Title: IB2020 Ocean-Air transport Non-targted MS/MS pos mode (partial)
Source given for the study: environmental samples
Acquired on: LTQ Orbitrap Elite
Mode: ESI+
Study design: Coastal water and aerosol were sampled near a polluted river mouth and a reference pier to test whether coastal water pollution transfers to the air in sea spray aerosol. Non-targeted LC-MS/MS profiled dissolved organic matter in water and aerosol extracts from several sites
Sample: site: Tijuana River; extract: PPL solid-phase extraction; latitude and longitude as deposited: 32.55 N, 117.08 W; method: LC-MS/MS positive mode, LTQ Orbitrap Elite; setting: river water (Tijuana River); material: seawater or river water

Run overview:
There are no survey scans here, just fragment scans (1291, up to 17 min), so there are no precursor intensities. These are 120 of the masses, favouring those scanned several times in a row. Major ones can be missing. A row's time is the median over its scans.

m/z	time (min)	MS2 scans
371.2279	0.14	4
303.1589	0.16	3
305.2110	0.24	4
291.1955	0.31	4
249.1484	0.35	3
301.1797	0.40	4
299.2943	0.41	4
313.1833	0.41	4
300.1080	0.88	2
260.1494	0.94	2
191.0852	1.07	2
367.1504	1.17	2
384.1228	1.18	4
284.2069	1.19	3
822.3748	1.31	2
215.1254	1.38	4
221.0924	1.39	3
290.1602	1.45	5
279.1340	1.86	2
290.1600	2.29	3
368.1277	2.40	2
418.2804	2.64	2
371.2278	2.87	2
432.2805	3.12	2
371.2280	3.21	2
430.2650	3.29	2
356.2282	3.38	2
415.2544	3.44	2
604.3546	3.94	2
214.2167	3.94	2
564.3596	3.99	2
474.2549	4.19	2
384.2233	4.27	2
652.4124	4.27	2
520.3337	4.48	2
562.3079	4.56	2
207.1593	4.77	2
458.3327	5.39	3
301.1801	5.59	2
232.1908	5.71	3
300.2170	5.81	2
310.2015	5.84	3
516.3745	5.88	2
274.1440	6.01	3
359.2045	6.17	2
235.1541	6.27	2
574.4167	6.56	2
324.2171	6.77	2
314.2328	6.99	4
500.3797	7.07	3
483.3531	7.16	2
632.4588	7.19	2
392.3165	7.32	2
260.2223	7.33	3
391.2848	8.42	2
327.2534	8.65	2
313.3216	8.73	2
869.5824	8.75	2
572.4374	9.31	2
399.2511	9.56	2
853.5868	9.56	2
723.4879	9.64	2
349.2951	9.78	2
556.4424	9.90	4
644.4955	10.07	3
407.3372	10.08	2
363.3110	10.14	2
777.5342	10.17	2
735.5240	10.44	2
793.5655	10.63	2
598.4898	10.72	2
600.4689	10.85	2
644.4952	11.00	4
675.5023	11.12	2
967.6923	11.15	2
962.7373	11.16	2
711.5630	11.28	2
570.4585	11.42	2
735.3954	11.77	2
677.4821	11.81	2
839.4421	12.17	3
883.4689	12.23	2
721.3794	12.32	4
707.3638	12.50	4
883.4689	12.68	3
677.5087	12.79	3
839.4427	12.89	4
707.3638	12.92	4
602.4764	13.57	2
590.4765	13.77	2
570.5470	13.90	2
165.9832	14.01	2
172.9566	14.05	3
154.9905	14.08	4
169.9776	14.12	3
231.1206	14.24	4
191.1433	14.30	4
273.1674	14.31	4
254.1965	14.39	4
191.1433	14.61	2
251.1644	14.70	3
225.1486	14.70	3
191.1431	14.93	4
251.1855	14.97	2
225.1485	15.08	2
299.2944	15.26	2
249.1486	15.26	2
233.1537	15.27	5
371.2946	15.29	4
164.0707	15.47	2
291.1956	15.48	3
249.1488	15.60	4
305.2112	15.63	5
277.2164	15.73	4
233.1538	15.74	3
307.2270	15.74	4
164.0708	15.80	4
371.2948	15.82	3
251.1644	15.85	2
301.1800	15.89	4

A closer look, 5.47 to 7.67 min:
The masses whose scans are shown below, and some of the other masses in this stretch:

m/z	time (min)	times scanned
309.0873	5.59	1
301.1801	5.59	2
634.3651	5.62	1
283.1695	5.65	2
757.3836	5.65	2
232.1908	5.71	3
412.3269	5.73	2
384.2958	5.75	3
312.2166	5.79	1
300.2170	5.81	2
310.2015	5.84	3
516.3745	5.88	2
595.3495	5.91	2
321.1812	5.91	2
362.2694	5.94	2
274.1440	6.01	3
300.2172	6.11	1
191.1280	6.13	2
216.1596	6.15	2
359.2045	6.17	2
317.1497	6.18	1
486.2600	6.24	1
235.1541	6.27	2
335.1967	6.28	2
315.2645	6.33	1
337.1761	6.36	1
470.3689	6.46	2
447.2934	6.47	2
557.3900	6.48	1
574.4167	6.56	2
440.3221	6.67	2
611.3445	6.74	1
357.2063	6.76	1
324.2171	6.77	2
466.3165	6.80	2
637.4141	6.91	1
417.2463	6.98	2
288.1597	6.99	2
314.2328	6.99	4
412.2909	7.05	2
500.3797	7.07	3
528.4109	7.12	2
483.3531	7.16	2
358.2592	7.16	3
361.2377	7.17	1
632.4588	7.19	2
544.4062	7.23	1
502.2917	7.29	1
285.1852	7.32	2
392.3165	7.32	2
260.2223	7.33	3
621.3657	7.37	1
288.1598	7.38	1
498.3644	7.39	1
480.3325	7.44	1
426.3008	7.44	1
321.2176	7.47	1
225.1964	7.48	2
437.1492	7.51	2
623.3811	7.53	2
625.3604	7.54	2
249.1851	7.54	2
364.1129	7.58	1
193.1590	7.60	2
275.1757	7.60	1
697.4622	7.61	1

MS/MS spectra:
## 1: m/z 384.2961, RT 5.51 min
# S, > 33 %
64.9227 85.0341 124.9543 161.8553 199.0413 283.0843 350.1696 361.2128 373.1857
Composition C18H42NO7+; not identified further. This scan alone may not settle the call.

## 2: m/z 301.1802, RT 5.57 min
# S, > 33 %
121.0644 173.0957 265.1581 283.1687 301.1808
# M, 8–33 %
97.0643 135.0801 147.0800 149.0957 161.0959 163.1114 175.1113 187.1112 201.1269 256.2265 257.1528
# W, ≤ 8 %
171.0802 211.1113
C19H25O3+; most likely C19H24O3 as [M+H]+. No structure assigned. Class: Steroids and steroid derivatives.
Fragment ions:
  301.1808 = C19H25O3+ (precursor)
  283.1687 = C19H23O2+ (loss of H2O)
  265.1581 = C19H21O+ (loss of 2 H2O)
  257.1528 = C17H21O2+ (loss of C2H4O)
  211.1113 = C15H15O+ (loss of C4H10O2)
  201.1269 = C14H17O+ (loss of C5H8O2)
  187.1112 = C13H15O+ (loss of C6H10O2)
  175.1113 = C12H15O+ (loss of C7H10O2)
  173.0957 = C12H13O+ (loss of C7H12O2)
  171.0802 = C12H11O+ (loss of C7H14O2)
  163.1114 = C11H15O+ (loss of C8H10O2)
  161.0959 = C11H13O+ (loss of C8H12O2)
  149.0957 = C10H13O+ (loss of C9H12O2)
  147.0800 = C10H11O+ (loss of C9H14O2)
  135.0801 = C9H11O+ (loss of C10H14O2)
  121.0644 = C8H9O+ (loss of C11H16O2)
  97.0643 = C6H9O+
Structure candidates for C19H24O3 [M+H]+, most likely first:
  CC12C=CC(=O)C=C1CCC1C2C(O)CC2(C)C(=O)CCC12: 0.15
  CC12C=CC(=O)CC1=CC(O)C1C2CCC2(C)C(=O)CCC12: 0.04
  CC12C=CC(=O)C=C1CCC1C2CC(O)C2(C)C(=O)CCC12: 0.03
  14-Hydroxyandrosta-1,4-diene-3,17-dione, CC12C=CC(=O)C=C1CCC1C2CCC2(C)C(=O)CCC12O: 0.03
  none of these: 0.75

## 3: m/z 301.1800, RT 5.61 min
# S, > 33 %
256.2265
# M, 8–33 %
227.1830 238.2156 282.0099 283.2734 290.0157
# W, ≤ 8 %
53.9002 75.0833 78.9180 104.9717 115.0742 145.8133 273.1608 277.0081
Ion formula probably C19H25O3+. This scan alone may not settle the call.

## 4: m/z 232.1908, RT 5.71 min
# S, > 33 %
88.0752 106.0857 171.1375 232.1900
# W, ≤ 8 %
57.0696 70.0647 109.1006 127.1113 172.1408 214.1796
[M+H]+ of C12H25NO3, probably N,N-bis(2-hydroxyethyl)octanamide, CCCCCCCC(=O)N(CCO)CCO. Class: Fatty Acyls.
Fragment ions:
  232.1900 = C12H26NO3+ (precursor)
  214.1796 = C12H24NO2+ (loss of H2O)
  171.1375 = C10H19O2+ (loss of C2H7NO)
  106.0857 = C4H12NO2+ (*N(CCO)CCO)
  88.0752 = C4H10NO+ (loss of C8H16O2)
Structure candidates for C12H25NO3 [M+H]+, most likely first:
  N,N-bis(2-hydroxyethyl)octanamide, CCCCCCCC(=O)N(CCO)CCO: 0.78
  none of these: 0.22

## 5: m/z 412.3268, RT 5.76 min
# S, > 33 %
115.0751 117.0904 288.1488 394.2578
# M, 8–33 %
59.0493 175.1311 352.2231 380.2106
C20H46NO7+; most likely C20H42O7 as [M+NH4]+. No structure assigned. Class: Organooxygen compounds. This scan alone may not settle the call.
Fragment ions:
  117.0904 = C6H13O2+
  115.0751 = C6H11O2+
  59.0493 = C3H7O+
Structure candidates for C20H42O7 [M+NH4]+, most likely first:
  CCOC(C)COC(C)COC(C)COC(C)COC(C)COC(C)CO: 0.35
  CCOCC(C)OCC(C)OCC(C)OCC(C)OCC(C)OCC(C)O: 0.22
  none of these: 0.43

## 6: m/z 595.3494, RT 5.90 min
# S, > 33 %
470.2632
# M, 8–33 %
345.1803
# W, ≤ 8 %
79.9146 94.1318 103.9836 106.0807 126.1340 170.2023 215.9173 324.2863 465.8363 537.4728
Ion formula probably C33H47N4O6+.
Fragment ions:
  470.2632 = C26H36N3O5+ (loss of C7H11NO)
  345.1803 = C19H25N2O4+

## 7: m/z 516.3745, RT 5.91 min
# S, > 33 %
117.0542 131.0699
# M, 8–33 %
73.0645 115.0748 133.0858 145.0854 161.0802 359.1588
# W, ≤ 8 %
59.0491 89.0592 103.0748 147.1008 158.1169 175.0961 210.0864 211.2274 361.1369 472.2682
C24H54NO10+; most likely C24H50O10 as [M+NH4]+. No structure assigned. Class: Organooxygen compounds.
Fragment ions:
  175.0961 = C8H15O4+
  161.0802 = C7H13O4+
  158.1169 = C8H16NO2+
  147.1008 = C7H15O3+
  145.0854 = C7H13O3+
  133.0858 = C6H13O3+
  131.0699 = C6H11O3+
  117.0542 = C5H9O3+
  115.0748 = C6H11O2+
  103.0748 = C5H11O2+
  89.0592 = C4H9O2+
  73.0645 = C4H9O+
  59.0491 = C3H7O+

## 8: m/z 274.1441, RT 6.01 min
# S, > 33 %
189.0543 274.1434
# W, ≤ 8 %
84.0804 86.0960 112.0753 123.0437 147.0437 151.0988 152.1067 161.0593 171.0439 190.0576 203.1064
[M+H]+ of C16H19NO3; best candidate, uncertain: O=C(C=CC=Cc1ccc(O)c(O)c1)N1CCCCC1. Class: Piperidines.
Fragment ions:
  274.1434 = C16H20NO3+ (precursor)
  189.0543 = C11H9O3+ (loss of C5H11N)
  161.0593 = C10H9O2+ (loss of C6H11NO)
  152.1067 = C9H14NO+ (loss of C7H6O2)
  123.0437 = C7H7O2+ (loss of C9H13NO)
  112.0753 = C6H10NO+ (loss of C10H10O2)
  86.0960 = C5H12N+ (loss of C11H8O3)
Structure candidates for C16H19NO3 [M+H]+, most likely first:
  O=C(C=CC=Cc1ccc(O)c(O)c1)N1CCCCC1: 0.66
  none of these: 0.34

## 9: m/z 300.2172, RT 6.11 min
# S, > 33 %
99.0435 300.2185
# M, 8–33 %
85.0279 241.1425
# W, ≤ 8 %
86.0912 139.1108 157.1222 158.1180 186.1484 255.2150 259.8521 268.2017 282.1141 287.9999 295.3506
Losses from the precursor: C3H9N to 241.1425. Tentative formulas, best first: C16H30NO4+, score 0.90. Top candidate: [M+H]+ of C16H29NO4. Under C16H30NO4+: assigned product ions: 241.1425 C13H21O4+, 139.1108 C9H15O+, 99.0435 C5H7O2+, 85.0279 C4H5O2+.

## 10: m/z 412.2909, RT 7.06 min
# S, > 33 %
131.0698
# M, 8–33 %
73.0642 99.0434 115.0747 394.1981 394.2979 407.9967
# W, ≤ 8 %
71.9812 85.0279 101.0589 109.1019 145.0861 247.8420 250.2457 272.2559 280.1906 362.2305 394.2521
C19H42NO8+; most likely C19H38O8 as [M+NH4]+. No structure assigned. This scan alone may not settle the call.
Fragment ions:
  280.1906 = C16H26NO3+
  145.0861 = C7H13O3+
  131.0698 = C6H11O3+
  115.0747 = C6H11O2+
  101.0589 = C5H9O2+
  99.0434 = C5H7O2+
  85.0279 = C4H5O2+
  73.0642 = C4H9O+

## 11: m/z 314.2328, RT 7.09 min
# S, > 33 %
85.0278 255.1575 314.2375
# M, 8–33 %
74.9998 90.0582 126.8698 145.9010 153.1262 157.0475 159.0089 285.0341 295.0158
Composition C17H32NO4+; not identified further. This scan alone may not settle the call.
Fragment ions:
  255.1575 = C14H23O4+ (loss of C3H9N)
  153.1262 = C10H17O+ (loss of C7H15NO3)
  85.0278 = C4H5O2+

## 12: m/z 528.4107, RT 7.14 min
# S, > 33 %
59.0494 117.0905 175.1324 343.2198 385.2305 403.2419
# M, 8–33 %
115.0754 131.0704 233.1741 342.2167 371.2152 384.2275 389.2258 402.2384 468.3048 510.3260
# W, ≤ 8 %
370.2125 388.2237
C26H58NO9+; most likely C26H54O9 as [M+NH4]+. No structure assigned.

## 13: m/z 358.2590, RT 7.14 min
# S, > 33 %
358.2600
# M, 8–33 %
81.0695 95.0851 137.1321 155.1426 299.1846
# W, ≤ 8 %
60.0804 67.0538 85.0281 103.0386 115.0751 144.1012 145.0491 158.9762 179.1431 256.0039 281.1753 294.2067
Losses from the precursor: C3H9N to 299.1846. Tentative formulas, best first: C19H36NO5+, score 0.77. Under C19H36NO5+: peaks explained: 299.1846 C16H27O5+, 155.1426 C10H19O+, 145.0491 C6H9O4+, 144.1012 C7H14NO2+, 137.1321 C10H17+, 115.0751 C6H11O2+, 95.0851 C7H11+, 85.0281 C4H5O2+, 81.0695 C6H9+, 60.0804 C3H10N+.

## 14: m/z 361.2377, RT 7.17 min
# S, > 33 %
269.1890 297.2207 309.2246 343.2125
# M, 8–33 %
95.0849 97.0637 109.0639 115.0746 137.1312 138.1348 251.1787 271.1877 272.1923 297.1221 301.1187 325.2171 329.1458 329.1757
C22H33O4+; most likely C22H32O4 as [M+H]+. No structure assigned.

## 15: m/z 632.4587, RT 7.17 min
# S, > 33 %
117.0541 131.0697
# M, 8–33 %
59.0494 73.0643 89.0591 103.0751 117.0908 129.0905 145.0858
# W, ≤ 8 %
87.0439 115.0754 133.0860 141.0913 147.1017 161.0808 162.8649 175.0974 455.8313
C30H66NO12+; most likely C30H62O12 as [M+NH4]+. No structure assigned.
Fragment ions:
  161.0808 = C7H13O4+
  147.1017 = C7H15O3+
  145.0858 = C7H13O3+
  141.0913 = C8H13O2+
  133.0860 = C6H13O3+
  131.0697 = C6H11O3+
  129.0905 = C7H13O2+
  117.0908 = C6H13O2+
  117.0541 = C5H9O3+
  103.0751 = C5H11O2+
  89.0591 = C4H9O2+
  87.0439 = C4H7O2+
  73.0643 = C4H9O+
  59.0494 = C3H7O+

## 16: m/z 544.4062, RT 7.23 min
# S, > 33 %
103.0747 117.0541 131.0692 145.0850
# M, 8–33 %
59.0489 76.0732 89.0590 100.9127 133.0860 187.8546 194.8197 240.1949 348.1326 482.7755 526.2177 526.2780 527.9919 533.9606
Ion formula probably C26H58NO10+. This scan alone may not settle the call.
Fragment ions:
  240.1949 = C14H26NO2+
  145.0850 = C7H13O3+
  133.0860 = C6H13O3+
  131.0692 = C6H11O3+
  117.0541 = C5H9O3+
  103.0747 = C5H11O2+
  89.0590 = C4H9O2+
  59.0489 = C3H7O+

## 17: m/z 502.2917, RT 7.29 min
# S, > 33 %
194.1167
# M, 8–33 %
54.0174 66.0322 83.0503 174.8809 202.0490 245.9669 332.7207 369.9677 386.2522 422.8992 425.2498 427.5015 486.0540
Tentative formulas, best first: C23H46NNaO7P+, score 0.09; C27H40N3O6+, score 0.08.

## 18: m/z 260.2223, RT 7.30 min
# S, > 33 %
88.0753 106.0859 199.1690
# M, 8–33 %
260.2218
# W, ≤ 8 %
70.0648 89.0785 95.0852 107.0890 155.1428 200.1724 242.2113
[M+H]+ of C14H29NO3, probably N,N-bis(2-hydroxyethyl)decanamide, CCCCCCCCCC(=O)N(CCO)CCO. Class: Fatty Acyls.
Fragment ions:
  260.2218 = C14H30NO3+ (precursor)
  242.2113 = C14H28NO2+ (loss of H2O)
  199.1690 = C12H23O2+ (loss of C2H7NO)
  106.0859 = C4H12NO2+ (*N(CCO)CCO)
  88.0753 = C4H10NO+ (loss of C10H20O2)
Structure candidates for C14H29NO3 [M+H]+, most likely first:
  N,N-bis(2-hydroxyethyl)decanamide, CCCCCCCCCC(=O)N(CCO)CCO: 0.77
  none of these: 0.23

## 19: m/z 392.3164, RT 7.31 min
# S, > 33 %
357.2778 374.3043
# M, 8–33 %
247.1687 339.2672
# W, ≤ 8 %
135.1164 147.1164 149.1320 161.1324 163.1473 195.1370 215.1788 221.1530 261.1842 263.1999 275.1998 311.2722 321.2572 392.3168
[M+H]+ of C24H41NO3; a weak lead is CC(CCC(=O)O)C1CCC2C3C(O)CC4CC(N)CCC4(C)C3CCC12C or something close to it. Class: Steroids and steroid derivatives.
Fragment ions:
  392.3168 = C24H42NO3+ (precursor)
  374.3043 = C24H40NO2+ (loss of H2O)
  357.2778 = C24H37O2+ (loss of H2O + NH3)
  339.2672 = C24H35O+ (loss of 2 H2O + NH3)
  321.2572 = C24H33+
  311.2722 = C23H35+
  275.1998 = C18H27O2+ (loss of C6H15NO)
  263.1999 = C17H27O2+ (loss of C7H15NO)
  261.1842 = C17H25O2+ (loss of C7H17NO)
  247.1687 = C16H23O2+ (loss of C8H19NO)
  221.1530 = C14H21O2+ (loss of C10H21NO)
  215.1788 = C16H23+ (loss of C8H19NO3)
  195.1370 = C12H19O2+ (loss of C12H23NO)
  163.1473 = C12H19+
  161.1324 = C12H17+
  149.1320 = C11H17+
  147.1164 = C11H15+
  135.1164 = C10H15+
Structure candidates for C24H41NO3 [M+H]+, most likely first:
  CC(CCC(=O)O)C1CCC2C3C(O)CC4CC(N)CCC4(C)C3CCC12C: 0.11
  CC(CCC(=O)O)C1CCC2C3CCC4CC(N)CCC4(C)C3CC(O)C12C: 0.08
  none of these: 0.81

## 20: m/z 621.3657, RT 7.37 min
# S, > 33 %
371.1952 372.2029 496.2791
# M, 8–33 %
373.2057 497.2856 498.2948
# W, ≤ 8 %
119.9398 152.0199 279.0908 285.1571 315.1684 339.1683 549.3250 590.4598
C35H49N4O6+; most likely C35H48N4O6 as [M+H]+. No structure assigned. Class: Tetrapyrroles and derivatives.
Fragment ions:
  498.2948 = C28H40N3O5+ (loss of C7H9NO)
  497.2856 = C28H39N3O5+•
  496.2791 = C28H38N3O5+ (loss of C7H11NO)
  372.2029 = C21H28N2O4+•
  371.1952 = C21H27N2O4+
Structure candidates for C35H48N4O6 [M+H]+, most likely first:
  CCC1=C(C)C(Cc2[nH]c(C=C3N=C(CC4NC(=O)C(C)C4CC)C(C)=C3CCC(=O)OC)c(CCC(=O)OC)c2C)NC1=O (in silico): 0.18
  none of these: 0.82

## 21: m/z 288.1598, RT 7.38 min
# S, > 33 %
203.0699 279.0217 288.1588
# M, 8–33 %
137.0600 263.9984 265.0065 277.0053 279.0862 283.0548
Composition C17H22NO3+; not identified further. This scan alone may not settle the call.

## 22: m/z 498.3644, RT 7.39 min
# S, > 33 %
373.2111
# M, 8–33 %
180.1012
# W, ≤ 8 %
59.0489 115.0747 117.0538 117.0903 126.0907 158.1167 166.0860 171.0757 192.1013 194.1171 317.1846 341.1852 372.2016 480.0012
Composition C24H52NO9+; not identified further. This scan alone may not settle the call.

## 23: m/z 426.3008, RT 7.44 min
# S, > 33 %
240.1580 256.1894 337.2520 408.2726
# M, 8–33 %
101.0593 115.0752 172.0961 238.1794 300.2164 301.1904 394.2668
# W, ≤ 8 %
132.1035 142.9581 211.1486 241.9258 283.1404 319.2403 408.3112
C27H40NO3+; most likely C27H43NO5 as [M+H-2H2O]+. No structure assigned. Class: Steroids and steroid derivatives. This scan alone may not settle the call.
Fragment ions:
  337.2520 = C24H33O+ (loss of C3H7NO2)
  319.2403 = C24H31+ (loss of C3H9NO3)
  256.1894 = C14H26NO3+ (loss of C13H14)
  240.1580 = C13H22NO3+ (loss of C14H18)
  238.1794 = C14H24NO2+ (loss of C13H16O)
  172.0961 = C8H14NO3+
  115.0752 = C6H11O2+
  101.0593 = C5H9O2+

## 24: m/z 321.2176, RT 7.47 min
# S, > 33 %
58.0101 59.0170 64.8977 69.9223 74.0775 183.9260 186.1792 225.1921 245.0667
Ion formula probably C18H29N2O3+. This scan alone may not settle the call.

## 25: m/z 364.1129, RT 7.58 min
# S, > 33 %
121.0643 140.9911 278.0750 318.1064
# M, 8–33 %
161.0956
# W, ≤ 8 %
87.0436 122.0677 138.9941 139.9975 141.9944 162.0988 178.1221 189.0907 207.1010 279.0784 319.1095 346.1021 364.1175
Ion formula probably C19H21ClNO4+. What was isolated is the M+2 isotope of that ion.

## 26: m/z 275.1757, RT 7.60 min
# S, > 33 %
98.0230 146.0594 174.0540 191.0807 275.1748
Ion formula probably C16H23N2O2+.
Fragment ions:
  275.1748 = C16H23N2O2+ (precursor)
  191.0807 = C10H11N2O2+ (loss of C6H12)
  174.0540 = C10H8NO2+ (loss of C6H15N)
  146.0594 = C9H8NO+ (loss of C7H15NO)
  98.0230 = C4H4NO2+ (loss of C12H19N)

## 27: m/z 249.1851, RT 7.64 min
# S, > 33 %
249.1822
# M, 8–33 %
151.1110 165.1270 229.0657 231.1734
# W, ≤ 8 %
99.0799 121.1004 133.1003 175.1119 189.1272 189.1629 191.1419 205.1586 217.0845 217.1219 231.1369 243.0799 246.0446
Composition C16H25O2+; not identified further.
Fragment ions:
  249.1822 = C16H25O2+ (precursor)
  231.1734 = C16H23O+ (loss of H2O)
  205.1586 = C14H21O+ (loss of C2H4O)
  191.1419 = C13H19O+ (loss of C3H6O)
  189.1629 = C14H21+ (loss of C2H4O2)
  189.1272 = C13H17O+ (loss of C3H8O)
  175.1119 = C12H15O+ (loss of C4H10O)
  165.1270 = C11H17O+ (loss of C5H8O)
  151.1110 = C10H15O+ (loss of C6H10O)
  133.1003 = C10H13+ (loss of C6H12O2)
  121.1004 = C9H13+ (loss of C7H12O2)
  99.0799 = C6H11O+ (loss of C10H14O)

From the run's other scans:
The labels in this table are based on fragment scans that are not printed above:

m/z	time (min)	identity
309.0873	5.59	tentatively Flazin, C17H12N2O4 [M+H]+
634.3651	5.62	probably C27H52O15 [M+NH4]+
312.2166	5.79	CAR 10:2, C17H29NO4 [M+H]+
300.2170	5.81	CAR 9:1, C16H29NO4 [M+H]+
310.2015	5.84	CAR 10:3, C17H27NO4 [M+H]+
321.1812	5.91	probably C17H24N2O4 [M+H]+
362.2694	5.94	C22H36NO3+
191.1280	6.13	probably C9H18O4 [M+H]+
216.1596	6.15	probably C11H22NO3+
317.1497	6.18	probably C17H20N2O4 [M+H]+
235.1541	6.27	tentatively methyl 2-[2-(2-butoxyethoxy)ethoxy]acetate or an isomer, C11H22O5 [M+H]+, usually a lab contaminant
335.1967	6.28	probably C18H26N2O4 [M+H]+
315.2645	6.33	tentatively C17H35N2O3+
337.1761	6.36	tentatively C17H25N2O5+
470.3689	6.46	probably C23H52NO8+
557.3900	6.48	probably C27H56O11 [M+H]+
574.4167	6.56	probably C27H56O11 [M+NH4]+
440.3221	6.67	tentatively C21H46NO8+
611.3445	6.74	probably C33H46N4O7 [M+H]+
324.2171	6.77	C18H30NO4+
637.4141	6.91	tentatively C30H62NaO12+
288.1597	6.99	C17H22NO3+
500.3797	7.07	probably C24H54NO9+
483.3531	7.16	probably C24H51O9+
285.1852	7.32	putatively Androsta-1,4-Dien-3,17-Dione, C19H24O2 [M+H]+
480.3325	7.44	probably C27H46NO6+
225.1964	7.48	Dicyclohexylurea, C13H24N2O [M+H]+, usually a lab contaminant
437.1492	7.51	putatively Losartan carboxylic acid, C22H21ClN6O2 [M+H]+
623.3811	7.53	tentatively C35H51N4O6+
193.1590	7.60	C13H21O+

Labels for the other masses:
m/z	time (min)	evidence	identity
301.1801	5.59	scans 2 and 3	probably C19H24O3 [M+H]+
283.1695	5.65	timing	probably [M+H-H2O]+ of the molecule that gives 301.1801 (C19H24O3)
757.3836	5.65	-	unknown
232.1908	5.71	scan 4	likely N,N-bis(2-hydroxyethyl)octanamide, C12H25NO3 [M+H]+, usually a lab contaminant
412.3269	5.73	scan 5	probably C20H42O7 [M+NH4]+
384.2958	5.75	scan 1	probably C18H42NO7+
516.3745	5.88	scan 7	probably C24H50O10 [M+NH4]+
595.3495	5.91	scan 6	tentatively C33H47N4O6+
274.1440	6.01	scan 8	tentatively O=C(C=CC=Cc1ccc(O)c(O)c1)N1CCCCC1, C16H19NO3 [M+H]+
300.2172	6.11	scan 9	unknown
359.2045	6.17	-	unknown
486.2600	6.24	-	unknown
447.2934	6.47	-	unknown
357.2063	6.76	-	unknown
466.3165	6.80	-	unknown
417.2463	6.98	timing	probably [M+Na]+ of the molecule that gives 412.2909 (C19H38O8)
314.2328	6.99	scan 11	probably C17H32NO4+
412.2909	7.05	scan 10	probably C19H38O8 [M+NH4]+
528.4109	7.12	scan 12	probably C26H54O9 [M+NH4]+
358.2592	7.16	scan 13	unknown
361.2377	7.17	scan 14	probably C22H32O4 [M+H]+
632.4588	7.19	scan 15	probably C30H62O12 [M+NH4]+
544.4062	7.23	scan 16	tentatively C26H58NO10+
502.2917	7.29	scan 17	unknown
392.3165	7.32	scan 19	tentatively CC(CCC(=O)O)C1CCC2C3C(O)CC4CC(N)CCC4(C)C3CCC12C or an isomer, C24H41NO3 [M+H]+
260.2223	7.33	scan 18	likely N,N-bis(2-hydroxyethyl)decanamide, C14H29NO3 [M+H]+, usually a lab contaminant
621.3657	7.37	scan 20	probably C35H48N4O6 [M+H]+
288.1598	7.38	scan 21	probably C17H22NO3+
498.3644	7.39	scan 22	probably C24H52NO9+
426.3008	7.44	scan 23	probably C27H43NO5 [M+H-2H2O]+
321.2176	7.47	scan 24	tentatively C18H29N2O3+
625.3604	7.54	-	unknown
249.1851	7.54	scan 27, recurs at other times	C16H25O2+ (perhaps background, or a peak's tail)
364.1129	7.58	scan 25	perhaps an isotope peak of C19H21ClNO4+
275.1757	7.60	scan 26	tentatively C16H23N2O2+
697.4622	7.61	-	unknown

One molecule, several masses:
- At 5.59 min, 2 masses probably come from one molecule, C19H24O3: 301.1801 [M+H]+ and 283.1695 [M+H-H2O]+.
- At 7.05 min, 2 masses probably come from one molecule, C19H38O8: 412.2909 [M+NH4]+ and 417.2463 [M+Na]+.